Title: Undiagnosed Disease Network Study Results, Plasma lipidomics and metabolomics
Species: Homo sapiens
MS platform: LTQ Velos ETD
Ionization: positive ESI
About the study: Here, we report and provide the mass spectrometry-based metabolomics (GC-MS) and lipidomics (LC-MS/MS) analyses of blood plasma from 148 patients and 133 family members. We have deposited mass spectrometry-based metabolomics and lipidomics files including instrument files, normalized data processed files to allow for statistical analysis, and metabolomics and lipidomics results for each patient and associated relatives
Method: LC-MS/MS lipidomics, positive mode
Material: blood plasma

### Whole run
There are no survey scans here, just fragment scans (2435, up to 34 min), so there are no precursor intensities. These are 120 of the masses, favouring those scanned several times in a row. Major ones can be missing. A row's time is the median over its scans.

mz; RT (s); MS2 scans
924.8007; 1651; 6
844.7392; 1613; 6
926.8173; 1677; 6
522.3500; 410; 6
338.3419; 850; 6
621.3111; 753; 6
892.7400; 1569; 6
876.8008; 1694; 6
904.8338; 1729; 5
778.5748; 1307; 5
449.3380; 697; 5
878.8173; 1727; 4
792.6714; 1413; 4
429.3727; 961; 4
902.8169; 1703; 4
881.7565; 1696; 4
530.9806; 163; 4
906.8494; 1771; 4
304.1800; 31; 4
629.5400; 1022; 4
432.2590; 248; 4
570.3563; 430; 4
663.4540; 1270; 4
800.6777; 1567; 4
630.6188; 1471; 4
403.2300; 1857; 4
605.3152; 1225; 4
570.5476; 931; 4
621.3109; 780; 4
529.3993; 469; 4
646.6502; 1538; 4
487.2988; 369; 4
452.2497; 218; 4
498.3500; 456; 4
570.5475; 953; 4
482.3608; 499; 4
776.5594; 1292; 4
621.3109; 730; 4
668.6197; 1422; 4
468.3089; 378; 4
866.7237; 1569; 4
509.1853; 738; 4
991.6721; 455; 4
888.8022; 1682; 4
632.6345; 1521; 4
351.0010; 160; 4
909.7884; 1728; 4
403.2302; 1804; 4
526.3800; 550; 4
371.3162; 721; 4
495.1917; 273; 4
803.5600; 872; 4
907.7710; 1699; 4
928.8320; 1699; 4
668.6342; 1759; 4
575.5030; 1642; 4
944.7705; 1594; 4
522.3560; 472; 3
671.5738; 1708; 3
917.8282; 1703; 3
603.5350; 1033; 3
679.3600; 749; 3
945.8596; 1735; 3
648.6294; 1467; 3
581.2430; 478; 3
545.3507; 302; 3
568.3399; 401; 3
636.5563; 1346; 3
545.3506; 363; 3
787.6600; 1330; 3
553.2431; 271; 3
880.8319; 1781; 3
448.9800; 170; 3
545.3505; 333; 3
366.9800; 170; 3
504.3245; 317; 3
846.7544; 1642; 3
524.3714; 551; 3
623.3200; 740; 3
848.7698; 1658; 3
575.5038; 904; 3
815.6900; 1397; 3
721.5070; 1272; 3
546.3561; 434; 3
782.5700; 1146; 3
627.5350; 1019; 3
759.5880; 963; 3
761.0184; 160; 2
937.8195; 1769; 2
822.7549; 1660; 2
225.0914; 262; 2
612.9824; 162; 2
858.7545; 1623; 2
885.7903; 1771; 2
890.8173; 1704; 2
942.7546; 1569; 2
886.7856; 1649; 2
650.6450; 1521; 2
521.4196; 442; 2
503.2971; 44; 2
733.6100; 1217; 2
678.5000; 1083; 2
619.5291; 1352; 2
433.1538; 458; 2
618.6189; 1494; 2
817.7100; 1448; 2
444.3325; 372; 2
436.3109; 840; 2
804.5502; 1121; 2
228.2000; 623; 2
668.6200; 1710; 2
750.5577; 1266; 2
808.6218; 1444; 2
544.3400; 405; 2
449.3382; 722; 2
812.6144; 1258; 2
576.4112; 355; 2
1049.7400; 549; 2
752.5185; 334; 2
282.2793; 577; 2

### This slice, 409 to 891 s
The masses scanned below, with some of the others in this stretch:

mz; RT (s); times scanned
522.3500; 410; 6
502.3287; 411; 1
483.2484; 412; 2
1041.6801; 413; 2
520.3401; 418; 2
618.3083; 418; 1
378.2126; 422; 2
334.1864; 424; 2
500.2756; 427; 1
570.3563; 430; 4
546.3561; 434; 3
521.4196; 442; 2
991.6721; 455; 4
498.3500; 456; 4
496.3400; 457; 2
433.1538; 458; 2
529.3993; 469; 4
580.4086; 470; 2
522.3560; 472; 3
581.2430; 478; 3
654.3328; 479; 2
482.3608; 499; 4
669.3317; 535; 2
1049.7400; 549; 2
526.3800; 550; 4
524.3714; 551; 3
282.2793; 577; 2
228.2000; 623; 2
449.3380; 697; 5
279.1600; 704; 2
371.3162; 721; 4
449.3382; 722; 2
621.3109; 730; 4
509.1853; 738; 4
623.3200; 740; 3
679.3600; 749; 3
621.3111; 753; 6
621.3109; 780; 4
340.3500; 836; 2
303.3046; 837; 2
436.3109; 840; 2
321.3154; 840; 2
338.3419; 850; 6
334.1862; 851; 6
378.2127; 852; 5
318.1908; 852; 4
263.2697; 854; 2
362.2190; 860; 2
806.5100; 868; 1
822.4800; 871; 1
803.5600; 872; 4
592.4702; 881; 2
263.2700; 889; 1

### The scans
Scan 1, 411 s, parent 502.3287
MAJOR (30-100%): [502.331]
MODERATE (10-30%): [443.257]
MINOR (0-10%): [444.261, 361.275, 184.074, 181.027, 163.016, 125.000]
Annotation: Tentative composition C26H49NO6P+.
Annotated peaks:
  m/z 502.331 C26H49NO6P+ (precursor)
  m/z 443.257 C23H40O6P+ loss of C3H9N
  m/z 361.275 C23H37O3+
  m/z 184.074 C5H15NO4P+
  m/z 181.027 C5H10O5P+
  m/z 163.016 C5H8O4P+
  m/z 125.000 C2H6O4P+

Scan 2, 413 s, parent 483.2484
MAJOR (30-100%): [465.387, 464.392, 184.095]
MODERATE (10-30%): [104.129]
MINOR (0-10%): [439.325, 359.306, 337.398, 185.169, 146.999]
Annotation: Tentative composition C23H41NaO7P+. This ion alone may not settle the call. Some main peaks are unassigned, so the spectrum may be mixed.

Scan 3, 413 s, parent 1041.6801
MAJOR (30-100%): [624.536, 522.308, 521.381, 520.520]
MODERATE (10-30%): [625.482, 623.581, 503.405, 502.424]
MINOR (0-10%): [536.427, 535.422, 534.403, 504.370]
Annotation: Tentative composition C52H101N2O14P2+. The selected precursor is its M+2 isotope peak.

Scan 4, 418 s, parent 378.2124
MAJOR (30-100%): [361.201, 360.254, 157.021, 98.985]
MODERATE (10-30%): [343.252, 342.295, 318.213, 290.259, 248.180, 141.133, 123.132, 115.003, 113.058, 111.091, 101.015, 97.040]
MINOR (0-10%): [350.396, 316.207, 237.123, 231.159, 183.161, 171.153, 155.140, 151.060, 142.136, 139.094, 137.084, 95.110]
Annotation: Low-mass fragments fit 115.003 C4H3O4+, 97.040 C4H5N2O+.

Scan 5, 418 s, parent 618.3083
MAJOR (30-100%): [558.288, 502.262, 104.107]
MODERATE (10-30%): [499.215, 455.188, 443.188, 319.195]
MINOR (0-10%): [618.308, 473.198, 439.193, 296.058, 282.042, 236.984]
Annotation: Neutral losses: C2H4O2 to 558.288. Low-mass fragments fit 104.107 C5H14NO+. Commonly read as 104.107 (choline), though other structures fit.

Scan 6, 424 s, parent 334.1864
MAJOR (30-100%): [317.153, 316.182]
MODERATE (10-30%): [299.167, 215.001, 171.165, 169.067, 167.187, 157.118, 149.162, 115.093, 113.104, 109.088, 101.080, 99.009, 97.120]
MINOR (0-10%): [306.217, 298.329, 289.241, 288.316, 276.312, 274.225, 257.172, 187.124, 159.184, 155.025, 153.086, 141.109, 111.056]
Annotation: The ion is C15H28NO7+. This scan alone may not settle the call.

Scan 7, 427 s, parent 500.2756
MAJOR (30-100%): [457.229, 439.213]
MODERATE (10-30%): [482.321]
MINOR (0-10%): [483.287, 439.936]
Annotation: The ion is C23H44NNaO7P+. This scan alone may not settle the call.

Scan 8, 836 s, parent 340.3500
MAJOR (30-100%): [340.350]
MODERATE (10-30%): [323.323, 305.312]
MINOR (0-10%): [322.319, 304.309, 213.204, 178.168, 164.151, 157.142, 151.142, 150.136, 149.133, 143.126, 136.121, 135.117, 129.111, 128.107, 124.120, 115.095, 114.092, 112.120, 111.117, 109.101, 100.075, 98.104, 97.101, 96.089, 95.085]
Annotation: Neutral losses: NH3 to 323.323. Low-mass fragments fit 135.117 C10H15+, 128.107 C7H14NO+, 114.092 C6H12NO+, 111.117 C8H15+, 109.101 C8H13+, 97.101 C7H13+, 95.085 C7H11+.

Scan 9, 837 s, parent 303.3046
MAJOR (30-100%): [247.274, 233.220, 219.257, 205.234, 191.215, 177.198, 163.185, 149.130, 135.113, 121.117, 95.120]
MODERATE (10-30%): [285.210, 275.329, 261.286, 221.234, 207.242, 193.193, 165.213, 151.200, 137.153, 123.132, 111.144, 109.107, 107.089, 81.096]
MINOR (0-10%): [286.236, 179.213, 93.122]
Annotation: The ion is C22H39+. This scan alone may not settle the call. Some main peaks are unassigned, so the spectrum may be mixed.

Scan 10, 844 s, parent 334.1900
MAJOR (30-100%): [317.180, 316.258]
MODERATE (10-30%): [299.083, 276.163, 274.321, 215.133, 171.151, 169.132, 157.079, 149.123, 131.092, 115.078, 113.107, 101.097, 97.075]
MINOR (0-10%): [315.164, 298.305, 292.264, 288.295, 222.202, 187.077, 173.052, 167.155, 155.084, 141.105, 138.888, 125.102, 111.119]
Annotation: Low-mass fragments fit 167.155 C10H19N2+, 113.107 C6H13N2+.

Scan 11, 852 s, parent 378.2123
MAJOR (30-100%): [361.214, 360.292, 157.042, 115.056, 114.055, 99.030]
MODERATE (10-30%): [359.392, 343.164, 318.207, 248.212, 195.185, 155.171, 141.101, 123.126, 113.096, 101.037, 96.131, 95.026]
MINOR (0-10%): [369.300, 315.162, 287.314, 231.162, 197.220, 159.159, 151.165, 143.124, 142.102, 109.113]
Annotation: Low-mass fragments fit 114.055 C5H8NO2+, 113.096 C7H13O+.

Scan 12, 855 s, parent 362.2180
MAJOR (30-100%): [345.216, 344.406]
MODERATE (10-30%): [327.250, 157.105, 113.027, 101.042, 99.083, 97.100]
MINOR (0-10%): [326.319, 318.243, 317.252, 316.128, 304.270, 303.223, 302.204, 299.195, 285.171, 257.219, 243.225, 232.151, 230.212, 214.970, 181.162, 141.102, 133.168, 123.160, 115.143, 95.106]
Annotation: The ion is C17H32NO7+. This scan alone may not settle the call.
Annotated peaks:
  m/z 285.171 C15H25O5+ loss of C2H7NO2

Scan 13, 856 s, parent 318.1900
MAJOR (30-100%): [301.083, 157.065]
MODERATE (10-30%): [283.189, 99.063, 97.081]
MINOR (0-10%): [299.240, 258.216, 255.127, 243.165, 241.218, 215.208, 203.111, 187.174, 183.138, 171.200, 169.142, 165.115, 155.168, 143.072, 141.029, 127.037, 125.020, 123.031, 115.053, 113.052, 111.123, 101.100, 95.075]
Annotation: The ion is C15H28NO6+. This scan alone may not settle the call. Some main peaks are unassigned, so the spectrum may be mixed.

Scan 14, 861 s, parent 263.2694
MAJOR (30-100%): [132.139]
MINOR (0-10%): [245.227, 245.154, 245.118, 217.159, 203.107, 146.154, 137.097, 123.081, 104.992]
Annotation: Tentative composition C14H35N2O2+.
Annotated peaks:
  m/z 132.139 C7H18NO+

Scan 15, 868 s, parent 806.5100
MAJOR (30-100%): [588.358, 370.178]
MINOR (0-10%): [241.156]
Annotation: C48H69N3NaO6+; most likely C48H69N3O6 as [M+Na]+. No structure assigned. Class: Benzene and substituted derivatives. This scan alone may not settle the call.
Annotated peaks:
  m/z 370.178 C23H25NNaO2+

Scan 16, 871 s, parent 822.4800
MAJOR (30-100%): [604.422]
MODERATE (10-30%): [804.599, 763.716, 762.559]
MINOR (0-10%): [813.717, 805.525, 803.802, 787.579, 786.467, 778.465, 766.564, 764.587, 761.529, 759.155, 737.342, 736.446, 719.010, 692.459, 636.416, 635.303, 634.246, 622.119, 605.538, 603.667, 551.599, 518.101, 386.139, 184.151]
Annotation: Tentatively Irganox 3114, CC(C)(C)c1cc(Cn2c(=O)n(Cc3cc(C(C)(C)C)c(O)c(C(C)(C)C)c3)c(=O)n(Cc3cc(C(C)(C)C)c(O)c(C(C)(C)C)c3)c2=O)cc(C(C)(C)C)c1O or a related isomer (C48H69N3O6, [M+K]+). This ion alone may not settle the call.
Annotated peaks:
  m/z 736.446 C44H63KN3O4+ loss of C4H6O2
  m/z 692.459 C43H63KN3O2+
  m/z 386.139 C24H20NO4+

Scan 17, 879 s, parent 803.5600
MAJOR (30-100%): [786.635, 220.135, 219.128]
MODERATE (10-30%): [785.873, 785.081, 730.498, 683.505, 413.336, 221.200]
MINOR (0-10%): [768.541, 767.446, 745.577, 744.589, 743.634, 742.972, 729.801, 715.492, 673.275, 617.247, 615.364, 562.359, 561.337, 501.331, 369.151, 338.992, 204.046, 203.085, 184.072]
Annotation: Tentative composition C48H73N4O6+. The selected precursor is its M+2 isotope peak.

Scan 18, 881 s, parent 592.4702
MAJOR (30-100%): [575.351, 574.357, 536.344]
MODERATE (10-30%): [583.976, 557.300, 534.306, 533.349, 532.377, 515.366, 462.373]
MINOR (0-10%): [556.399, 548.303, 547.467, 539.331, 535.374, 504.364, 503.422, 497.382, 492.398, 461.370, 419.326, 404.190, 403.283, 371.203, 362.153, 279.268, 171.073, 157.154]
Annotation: The ion is C32H67NO6P+. This scan alone may not settle the call.

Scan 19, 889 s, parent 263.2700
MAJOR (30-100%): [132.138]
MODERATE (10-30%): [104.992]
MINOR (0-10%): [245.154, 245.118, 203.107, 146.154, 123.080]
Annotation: Tentative composition C14H35N2O2+.
Annotated peaks:
  m/z 132.138 C7H18NO+

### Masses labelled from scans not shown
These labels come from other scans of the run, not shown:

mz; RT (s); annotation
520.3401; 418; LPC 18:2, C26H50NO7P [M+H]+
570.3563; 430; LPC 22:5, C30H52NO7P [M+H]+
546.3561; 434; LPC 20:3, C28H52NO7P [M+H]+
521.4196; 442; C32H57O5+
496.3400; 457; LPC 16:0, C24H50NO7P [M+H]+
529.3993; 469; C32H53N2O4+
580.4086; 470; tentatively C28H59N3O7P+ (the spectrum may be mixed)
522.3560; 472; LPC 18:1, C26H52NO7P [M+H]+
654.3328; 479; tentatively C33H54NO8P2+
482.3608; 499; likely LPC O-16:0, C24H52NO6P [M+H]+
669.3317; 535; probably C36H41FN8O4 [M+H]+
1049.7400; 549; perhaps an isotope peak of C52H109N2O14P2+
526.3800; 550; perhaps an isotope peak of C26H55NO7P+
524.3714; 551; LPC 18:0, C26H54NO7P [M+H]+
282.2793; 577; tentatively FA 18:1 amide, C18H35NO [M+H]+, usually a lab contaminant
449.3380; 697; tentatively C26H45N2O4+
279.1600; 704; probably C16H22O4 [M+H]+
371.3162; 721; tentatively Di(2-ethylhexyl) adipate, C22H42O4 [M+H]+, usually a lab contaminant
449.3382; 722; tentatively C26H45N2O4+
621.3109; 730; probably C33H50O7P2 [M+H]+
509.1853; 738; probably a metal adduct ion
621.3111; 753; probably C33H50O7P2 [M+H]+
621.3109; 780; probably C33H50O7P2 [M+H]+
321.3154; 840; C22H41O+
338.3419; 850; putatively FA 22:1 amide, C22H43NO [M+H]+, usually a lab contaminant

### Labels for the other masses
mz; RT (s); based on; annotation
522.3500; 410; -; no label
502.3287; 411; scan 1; tentatively C26H49NO6P+
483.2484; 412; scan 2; tentatively C23H41NaO7P+ (the spectrum may be mixed)
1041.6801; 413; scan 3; perhaps an isotope peak of C52H101N2O14P2+
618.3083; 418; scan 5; no label
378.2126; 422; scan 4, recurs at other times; no label (perhaps background, or a peak's tail)
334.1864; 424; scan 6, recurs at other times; probably C15H28NO7+ (perhaps background, or a peak's tail)
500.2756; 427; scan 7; probably C23H44NNaO7P+
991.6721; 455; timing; probably [2M+H]+ of the molecule that gives 496.3400 (LPC 16:0)
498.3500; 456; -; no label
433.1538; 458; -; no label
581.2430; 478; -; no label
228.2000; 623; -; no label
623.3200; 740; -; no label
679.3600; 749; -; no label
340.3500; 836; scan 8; no label
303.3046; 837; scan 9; probably C22H39+ (the spectrum may be mixed)
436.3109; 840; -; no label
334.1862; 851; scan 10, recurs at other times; no label (perhaps background, or a peak's tail)
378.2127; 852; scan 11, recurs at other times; no label (perhaps background, or a peak's tail)
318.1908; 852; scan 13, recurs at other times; probably C15H28NO6+ (the spectrum may be mixed) (perhaps background, or a peak's tail)
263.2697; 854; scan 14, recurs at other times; tentatively C14H35N2O2+ (perhaps background, or a peak's tail)
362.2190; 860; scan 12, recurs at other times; probably C17H32NO7+ (perhaps background, or a peak's tail)
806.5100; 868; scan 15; probably C48H69N3O6 [M+Na]+
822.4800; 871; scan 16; tentatively Irganox 3114 or an isomer, C48H69N3O6 [M+K]+, usually a lab contaminant
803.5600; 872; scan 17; perhaps an isotope peak of C48H73N4O6+
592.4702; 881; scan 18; probably C32H67NO6P+
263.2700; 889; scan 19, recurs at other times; tentatively C14H35N2O2+ (perhaps background, or a peak's tail)

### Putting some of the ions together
- At 457 s, 2 masses probably come from one molecule, LPC 16:0 (C24H50NO7P): 496.3400 [M+H]+ and 991.6721 [2M+H]+.